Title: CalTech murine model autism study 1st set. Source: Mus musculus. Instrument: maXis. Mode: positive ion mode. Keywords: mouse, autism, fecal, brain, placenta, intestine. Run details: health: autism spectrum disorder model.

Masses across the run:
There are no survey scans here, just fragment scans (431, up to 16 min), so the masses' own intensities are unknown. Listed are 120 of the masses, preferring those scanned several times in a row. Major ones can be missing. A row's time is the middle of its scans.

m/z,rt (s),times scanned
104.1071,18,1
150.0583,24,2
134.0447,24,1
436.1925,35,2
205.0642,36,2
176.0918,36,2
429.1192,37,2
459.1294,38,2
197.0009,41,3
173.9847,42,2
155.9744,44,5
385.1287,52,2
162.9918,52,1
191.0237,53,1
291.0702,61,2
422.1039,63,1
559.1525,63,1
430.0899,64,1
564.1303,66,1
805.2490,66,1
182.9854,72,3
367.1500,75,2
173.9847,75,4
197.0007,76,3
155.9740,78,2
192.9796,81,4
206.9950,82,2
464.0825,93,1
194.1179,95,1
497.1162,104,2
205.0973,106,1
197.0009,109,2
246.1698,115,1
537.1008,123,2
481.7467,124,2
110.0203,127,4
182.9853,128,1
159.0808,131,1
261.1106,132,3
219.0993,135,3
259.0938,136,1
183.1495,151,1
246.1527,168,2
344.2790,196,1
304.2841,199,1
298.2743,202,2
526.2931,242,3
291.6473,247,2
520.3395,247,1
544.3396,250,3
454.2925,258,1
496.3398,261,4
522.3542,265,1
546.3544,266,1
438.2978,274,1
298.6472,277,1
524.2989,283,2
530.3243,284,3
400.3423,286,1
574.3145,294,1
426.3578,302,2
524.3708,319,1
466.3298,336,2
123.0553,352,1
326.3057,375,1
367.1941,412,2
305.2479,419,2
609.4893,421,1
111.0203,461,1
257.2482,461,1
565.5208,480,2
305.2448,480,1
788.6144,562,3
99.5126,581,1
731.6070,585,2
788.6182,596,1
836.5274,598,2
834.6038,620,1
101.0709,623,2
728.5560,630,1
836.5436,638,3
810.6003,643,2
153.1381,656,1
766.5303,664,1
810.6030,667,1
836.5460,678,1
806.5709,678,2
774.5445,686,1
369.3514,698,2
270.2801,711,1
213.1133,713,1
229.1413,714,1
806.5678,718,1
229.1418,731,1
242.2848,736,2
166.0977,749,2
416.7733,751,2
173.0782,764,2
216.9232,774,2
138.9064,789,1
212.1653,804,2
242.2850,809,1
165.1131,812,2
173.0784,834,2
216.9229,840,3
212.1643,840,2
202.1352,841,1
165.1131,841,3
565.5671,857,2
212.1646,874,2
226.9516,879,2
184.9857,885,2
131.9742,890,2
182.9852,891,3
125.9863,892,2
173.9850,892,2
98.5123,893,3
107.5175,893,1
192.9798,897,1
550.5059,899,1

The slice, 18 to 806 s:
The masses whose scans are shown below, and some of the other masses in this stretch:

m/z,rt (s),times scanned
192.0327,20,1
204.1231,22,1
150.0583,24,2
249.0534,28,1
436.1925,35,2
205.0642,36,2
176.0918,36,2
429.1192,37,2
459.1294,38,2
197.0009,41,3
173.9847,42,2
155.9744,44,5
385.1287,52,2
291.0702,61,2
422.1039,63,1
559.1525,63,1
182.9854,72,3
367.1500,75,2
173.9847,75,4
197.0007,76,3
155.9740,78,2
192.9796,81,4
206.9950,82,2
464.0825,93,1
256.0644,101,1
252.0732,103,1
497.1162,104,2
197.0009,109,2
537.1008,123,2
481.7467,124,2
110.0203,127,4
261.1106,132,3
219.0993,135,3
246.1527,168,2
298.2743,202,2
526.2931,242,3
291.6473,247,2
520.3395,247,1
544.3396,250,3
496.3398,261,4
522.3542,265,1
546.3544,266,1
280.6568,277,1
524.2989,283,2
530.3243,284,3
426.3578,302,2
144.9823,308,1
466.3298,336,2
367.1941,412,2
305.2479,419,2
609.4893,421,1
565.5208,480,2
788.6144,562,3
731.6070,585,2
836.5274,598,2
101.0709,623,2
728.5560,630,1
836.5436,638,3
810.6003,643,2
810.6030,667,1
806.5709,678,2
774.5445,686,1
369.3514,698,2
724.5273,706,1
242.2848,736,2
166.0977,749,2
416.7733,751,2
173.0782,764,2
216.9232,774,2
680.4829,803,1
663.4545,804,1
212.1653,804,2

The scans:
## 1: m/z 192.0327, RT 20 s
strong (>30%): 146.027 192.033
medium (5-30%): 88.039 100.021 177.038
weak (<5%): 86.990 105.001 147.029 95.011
Ion C6H10NO4S+, likely [M+H]+ of C6H9NO4S; structure open. Likely class: Carboxylic acids and derivatives.
Peak assignments: 192.033 = C6H10NO4S+ (precursor); 146.027 = C5H8NO2S+; 100.021 = C4H6NS+; 88.039 = C3H6NO2+
Structure candidates for C6H9NO4S [M+H]+, most likely first: 2-methyl-1,3-thiazolidine-2,4-dicarboxylic acid, CC1(C(=O)O)NC(C(=O)O)CS1: 0.50; 2-(carboxymethyl)-1,3-thiazolidine-4-carboxylic acid, O=C(O)CC1NC(C(=O)O)CS1: 0.08; 2-methyl-1,3-thiazolidine-2,5-dicarboxylic acid, CC1(C(=O)O)NCC(C(=O)O)S1: 0.05; thiomorpholine-3,5-dicarboxylic acid, O=C(O)C1CSCC(C(=O)O)N1: 0.04; other: 0.33

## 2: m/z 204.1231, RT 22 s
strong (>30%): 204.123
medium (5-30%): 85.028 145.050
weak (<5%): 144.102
The ion is C9H18NO4+.
Peak assignments: 204.123 = C9H18NO4+ (precursor); 145.050 = C6H9O4+; 144.102 = C7H14NO2+; 85.028 = C4H5O2+

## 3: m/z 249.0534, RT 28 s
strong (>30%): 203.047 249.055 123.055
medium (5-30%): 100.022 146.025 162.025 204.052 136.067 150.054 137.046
Tentative composition C8H13N2O5S+.
Peak assignments: 249.055 = C8H13N2O5S+ (precursor); 203.047 = C7H11N2O3S+; 150.054 = C8H8NO2+; 137.046 = C7H7NO2+•; 123.055 = C6H7N2O+; 100.022 = C4H6NS+
Structure candidates for C8H12N2O5S [M+H]+, most likely first: 4-methylsulfonyl-2-(2-oxo-1H-imidazol-3-yl)butanoic acid, CS(=O)(=O)CCC(C(=O)O)n1cc[nH]c1=O: 0.10; other: 0.90

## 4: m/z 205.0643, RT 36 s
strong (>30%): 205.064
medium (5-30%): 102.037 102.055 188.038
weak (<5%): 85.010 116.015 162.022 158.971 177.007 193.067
Level 3: related to the [M+H]+ ion of Cys-gly, NC(CS)C(O)=NCC(=O)O, with +C2H2 (+26.0157 Da). Likely C7H12N2O3S, observed as [M+H]+. Likely change: C2H2 more (two carbons and a double bond). The formula is firmer than the structure.
Peak assignments: 205.064 = C7H13N2O3S+ (precursor); 188.038 = C7H10NO3S+; 162.022 = C5H8NO3S+; 116.015 = C4H6NOS+; 102.055 = C4H8NO2+; 102.037 = C4H8NS+; 85.010 = C4H5S+

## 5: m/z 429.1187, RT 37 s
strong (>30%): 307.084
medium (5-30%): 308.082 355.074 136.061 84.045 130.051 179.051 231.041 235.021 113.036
Fragments with one fitting formula: 84.045 C4H6NO+. No formula scored well. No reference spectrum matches.

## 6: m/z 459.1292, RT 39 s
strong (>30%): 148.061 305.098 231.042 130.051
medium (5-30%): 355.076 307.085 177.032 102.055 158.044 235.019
Likely metal adduct ion.

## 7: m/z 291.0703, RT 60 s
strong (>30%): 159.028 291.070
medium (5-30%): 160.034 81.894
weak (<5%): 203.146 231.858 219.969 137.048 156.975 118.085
[M+Na]+ of C10H12N4O5, probably Inosine, O=c1nc[nH]c2c1ncn2C1OC(CO)C(O)C1O.
Structure candidates for C10H12N4O5 [M+Na]+, most likely first: Inosine, O=c1nc[nH]c2c1ncn2C1OC(CO)C(O)C1O: 0.71; Allopurinol riboside, OCC1OC(n2ncc3c(O)ncnc32)C(O)C1O: 0.04; other: 0.25

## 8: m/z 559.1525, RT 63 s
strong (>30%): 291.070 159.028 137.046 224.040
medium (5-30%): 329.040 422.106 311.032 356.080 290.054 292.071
Appears at about the same time as scan 7, and together they fit one molecule, C10H12N4O5, as [M+Na]+ there and [2M+Na]+ here. The ion is then C20H24N8NaO10+.
Peak assignments: 137.046 = C5H5N4O+

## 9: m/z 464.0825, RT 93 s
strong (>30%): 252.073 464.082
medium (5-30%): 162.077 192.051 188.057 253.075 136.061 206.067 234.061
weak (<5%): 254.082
[M+H]+, C14H18N5O11P, O=C(O)CC(Nc1ncnc2c1ncn2C1OC(COP(=O)(O)O)C(O)C1O)C(=O)O, 2-[[9-[(2S,3S,4R,5R)-3,4-dihydroxy-5-(phosphonooxymethyl)oxolan-2-yl]purin-6-yl]amino]butanedioic acid [level 2]

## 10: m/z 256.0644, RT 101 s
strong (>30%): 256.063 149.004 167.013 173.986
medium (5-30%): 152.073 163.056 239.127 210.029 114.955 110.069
Tentative composition C11H14NO4S+. This scan alone may not settle the call. Some main peaks are unassigned, so the spectrum may be mixed.

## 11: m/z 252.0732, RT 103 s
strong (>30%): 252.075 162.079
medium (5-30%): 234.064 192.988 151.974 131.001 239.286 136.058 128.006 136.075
No formula scored well. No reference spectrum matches.

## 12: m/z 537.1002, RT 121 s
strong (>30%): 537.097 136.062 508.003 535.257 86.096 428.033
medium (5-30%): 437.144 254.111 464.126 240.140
Fragments with one fitting formula: 86.096 C5H12N+. Possible markers: 86.096 (leucine or isoleucine immonium). No formula scored well. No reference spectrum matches.

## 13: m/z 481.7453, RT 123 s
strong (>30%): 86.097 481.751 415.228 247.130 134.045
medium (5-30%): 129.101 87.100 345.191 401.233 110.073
Fragments with one fitting formula: 86.097 C5H12N+. Possible markers: 86.097 (leucine or isoleucine immonium). No formula scored well. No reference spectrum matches.

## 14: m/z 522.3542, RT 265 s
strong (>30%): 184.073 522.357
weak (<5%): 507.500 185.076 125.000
The ion is C26H53NO7P+.
Peak assignments: 522.357 = C26H53NO7P+ (precursor); 184.073 = C5H15NO4P+

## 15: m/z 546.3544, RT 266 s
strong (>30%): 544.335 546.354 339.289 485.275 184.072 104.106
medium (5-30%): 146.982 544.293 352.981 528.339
Tentative composition C28H53NO7P+.

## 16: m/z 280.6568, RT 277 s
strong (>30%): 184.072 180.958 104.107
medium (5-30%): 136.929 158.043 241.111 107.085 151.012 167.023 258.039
No formula scored well. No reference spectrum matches.

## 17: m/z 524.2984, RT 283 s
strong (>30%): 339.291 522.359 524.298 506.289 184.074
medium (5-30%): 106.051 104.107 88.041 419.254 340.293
Ion C24H47NO9P+, likely [M+H]+ of C24H46NO9P; structure open.
Peak assignments: 524.298 = C24H47NO9P+ (precursor); 506.289 = C24H45NO8P+; 419.254 = C21H40O6P+; 339.291 = C21H39O3+; 104.107 = C5H14NO+

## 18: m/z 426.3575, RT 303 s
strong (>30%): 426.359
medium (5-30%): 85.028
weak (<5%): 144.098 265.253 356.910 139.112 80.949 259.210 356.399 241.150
The ion is C25H48NO4+.
Peak assignments: 426.359 = C25H48NO4+ (precursor); 265.253 = C18H33O+; 139.112 = C9H15O+; 85.028 = C4H5O2+

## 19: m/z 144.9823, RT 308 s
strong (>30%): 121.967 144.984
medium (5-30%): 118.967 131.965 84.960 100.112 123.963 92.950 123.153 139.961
Likely inorganic or metal-containing ion.

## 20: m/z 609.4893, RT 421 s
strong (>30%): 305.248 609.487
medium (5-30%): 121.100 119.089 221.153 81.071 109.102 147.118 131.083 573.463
The ion is C40H65O4+.
Peak assignments: 609.487 = C40H65O4+ (precursor); 573.463 = C40H61O2+; 305.248 = C20H33O2+; 221.153 = C14H21O2+; 121.100 = C9H13+; 109.102 = C8H13+; 81.071 = C6H9+

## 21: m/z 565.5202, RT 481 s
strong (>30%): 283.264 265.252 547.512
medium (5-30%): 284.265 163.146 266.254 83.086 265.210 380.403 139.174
The ion is C36H69O4+.
Peak assignments: 283.264 = C18H35O2+; 265.252 = C18H33O+; 163.146 = C12H19+; 83.086 = C6H11+

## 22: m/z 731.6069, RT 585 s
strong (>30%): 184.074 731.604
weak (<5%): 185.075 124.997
[M+H]+ of SM 36:1;O2, C41H83N2O6P (rule-based lipid annotation). Sum composition; the individual chains are not resolved.

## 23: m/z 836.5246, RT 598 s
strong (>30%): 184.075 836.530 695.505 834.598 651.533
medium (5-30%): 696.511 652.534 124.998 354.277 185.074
Level 4: C49H75NO8P+.
Peak assignments: 695.505 = C47H67O4+; 651.533 = C43H71O4+; 184.075 = C12H10NO+

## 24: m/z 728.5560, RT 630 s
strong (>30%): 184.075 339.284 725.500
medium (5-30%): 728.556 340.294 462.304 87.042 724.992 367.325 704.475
Tentative composition C41H79NO7P+.

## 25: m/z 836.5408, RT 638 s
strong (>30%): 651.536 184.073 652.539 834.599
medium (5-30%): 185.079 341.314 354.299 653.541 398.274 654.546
phosphatidylserine; PS 40:6; C46H78NO10P; [M+H]+.
Peak assignments: 354.299 = C21H40NO3+

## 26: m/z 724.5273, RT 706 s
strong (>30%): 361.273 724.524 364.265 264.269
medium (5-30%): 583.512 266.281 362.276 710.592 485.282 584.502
The ion is C41H75NO7P+.
Peak assignments: 724.524 = C41H75NO7P+ (precursor); 584.502 = C38H66NO3+; 361.273 = C23H37O3+; 266.281 = C18H36N+; 264.269 = C18H34N+

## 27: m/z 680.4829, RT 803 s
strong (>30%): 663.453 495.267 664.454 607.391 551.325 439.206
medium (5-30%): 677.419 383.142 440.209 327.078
Likely Tris(2,4-di-tert-butylphenyl)phosphate, CC(C)(C)c1ccc(OP(=O)(Oc2ccc(C(C)(C)C)cc2C(C)(C)C)Oc2ccc(C(C)(C)C)cc2C(C)(C)C)c(C(C)(C)C)c1 or a close isomer (C42H63O4P, [M+NH4]+).
Peak assignments: 664.454 = C42H65O4P+•; 663.453 = C42H64O4P+; 607.391 = C38H56O4P+; 551.325 = C34H48O4P+; 495.267 = C30H40O4P+; 440.209 = C26H33O4P+•; 383.142 = C22H24O4P+
Structure candidates for C42H63O4P [M+NH4]+, most likely first: Tris(2,4-di-tert-butylphenyl)phosphate, CC(C)(C)c1ccc(OP(=O)(Oc2ccc(C(C)(C)C)cc2C(C)(C)C)Oc2ccc(C(C)(C)C)cc2C(C)(C)C)c(C(C)(C)C)c1: 0.40; other: 0.60

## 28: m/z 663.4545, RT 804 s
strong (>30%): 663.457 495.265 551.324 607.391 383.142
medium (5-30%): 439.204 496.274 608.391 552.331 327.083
Comes out with scan 27, and the two masses fit one molecule, C42H63O4P, as [M+NH4]+ there and [M+H]+ here. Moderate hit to Tris(2,4-di-tert-butylphenyl)phosphate, CC(C)(C)c1ccc(OP(=O)(Oc2ccc(C(C)(C)C)cc2C(C)(C)C)Oc2ccc(C(C)(C)C)cc2C(C)(C)C)c(C(C)(C)C)c1; C42H63O4P as [M+H]+. The formula is firmer than the structure.
Peak assignments: 663.457 = C42H64O4P+ (precursor); 607.391 = C38H56O4P+; 552.331 = C34H49O4P+•; 496.274 = C30H41O4P+•; 495.265 = C30H40O4P+; 439.204 = C26H32O4P+; 383.142 = C22H24O4P+

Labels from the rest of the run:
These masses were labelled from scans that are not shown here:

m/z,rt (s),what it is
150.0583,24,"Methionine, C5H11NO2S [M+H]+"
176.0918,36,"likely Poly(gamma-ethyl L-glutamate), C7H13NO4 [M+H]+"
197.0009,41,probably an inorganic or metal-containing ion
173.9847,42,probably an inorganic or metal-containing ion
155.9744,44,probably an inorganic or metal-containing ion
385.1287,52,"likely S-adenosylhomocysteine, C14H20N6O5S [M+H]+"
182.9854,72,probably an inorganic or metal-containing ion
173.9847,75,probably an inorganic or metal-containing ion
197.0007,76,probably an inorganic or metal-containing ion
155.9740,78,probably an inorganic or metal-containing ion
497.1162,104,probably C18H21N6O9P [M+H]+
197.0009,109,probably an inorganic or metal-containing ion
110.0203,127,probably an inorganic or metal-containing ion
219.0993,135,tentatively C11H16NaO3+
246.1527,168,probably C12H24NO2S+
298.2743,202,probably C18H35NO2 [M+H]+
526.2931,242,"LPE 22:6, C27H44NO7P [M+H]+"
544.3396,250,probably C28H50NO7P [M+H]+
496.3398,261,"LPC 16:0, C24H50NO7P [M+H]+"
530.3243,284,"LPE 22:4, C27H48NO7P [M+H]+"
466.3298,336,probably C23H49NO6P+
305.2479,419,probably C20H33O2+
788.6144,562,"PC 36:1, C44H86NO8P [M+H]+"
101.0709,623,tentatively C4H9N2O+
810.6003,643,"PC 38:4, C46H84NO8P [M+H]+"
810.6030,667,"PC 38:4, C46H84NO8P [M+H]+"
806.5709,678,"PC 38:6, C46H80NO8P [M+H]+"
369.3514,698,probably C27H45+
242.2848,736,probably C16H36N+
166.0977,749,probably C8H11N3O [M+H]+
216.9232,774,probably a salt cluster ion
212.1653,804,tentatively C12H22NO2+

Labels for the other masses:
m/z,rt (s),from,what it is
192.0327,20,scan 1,probably C6H9NO4S [M+H]+
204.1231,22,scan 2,C9H18NO4+
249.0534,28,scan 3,tentatively C8H13N2O5S+
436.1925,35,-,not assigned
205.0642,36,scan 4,probably C7H12N2O3S [M+H]+
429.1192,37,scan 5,not assigned
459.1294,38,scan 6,probably a metal adduct ion
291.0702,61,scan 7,"likely Inosine, C10H12N4O5 [M+Na]+"
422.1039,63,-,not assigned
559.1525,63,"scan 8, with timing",probably [2M+Na]+ of the molecule that gives 291.0702 (likely Inosine)
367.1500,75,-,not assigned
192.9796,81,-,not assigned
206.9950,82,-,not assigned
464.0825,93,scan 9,"putatively 2-[[9-[(2S,3S,4R,5R)-3,4-dihydroxy-5-(phosphonooxymethyl)oxolan-2-yl]purin-6-yl]amino]butanedioic acid, C14H18N5O11P [M+H]+"
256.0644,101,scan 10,tentatively C11H14NO4S+ (the spectrum may be mixed)
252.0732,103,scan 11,not assigned
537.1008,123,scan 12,not assigned
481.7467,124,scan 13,not assigned
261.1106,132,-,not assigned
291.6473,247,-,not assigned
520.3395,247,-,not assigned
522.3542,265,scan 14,C26H53NO7P+
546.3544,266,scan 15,tentatively C28H53NO7P+
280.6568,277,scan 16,not assigned
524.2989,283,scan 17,probably C24H46NO9P [M+H]+
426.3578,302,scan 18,C25H48NO4+
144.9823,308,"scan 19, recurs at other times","probably an inorganic or metal-containing ion (perhaps background, or a peak's tail)"
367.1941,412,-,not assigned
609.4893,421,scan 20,C40H65O4+
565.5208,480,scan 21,C36H69O4+
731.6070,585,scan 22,"SM 36:1;O2, C41H83N2O6P [M+H]+"
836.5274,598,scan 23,C49H75NO8P+
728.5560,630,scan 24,tentatively C41H79NO7P+
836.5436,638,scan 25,"PS 40:6, C46H78NO10P [M+H]+"
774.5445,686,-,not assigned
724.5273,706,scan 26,C41H75NO7P+
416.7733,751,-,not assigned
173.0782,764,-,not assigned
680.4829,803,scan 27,"likely Tris(2,4-di-tert-butylphenyl)phosphate or an isomer, C42H63O4P [M+NH4]+, usually a lab contaminant"
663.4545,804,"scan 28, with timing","probably [M+H]+ of the molecule that gives 680.4829 (likely Tris(2,4-di-tert-butylphenyl)phosphate or an isomer), usually a lab contaminant"

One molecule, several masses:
- At 61 s, 2 masses probably come from one molecule, likely Inosine (C10H12N4O5): 291.0702 [M+Na]+ and 559.1525 [2M+Na]+.
- At 803 s, 2 masses probably come from one molecule, likely Tris(2,4-di-tert-butylphenyl)phosphate or an isomer (C42H63O4P), usually a lab contaminant: 680.4829 [M+NH4]+ and 663.4545 [M+H]+.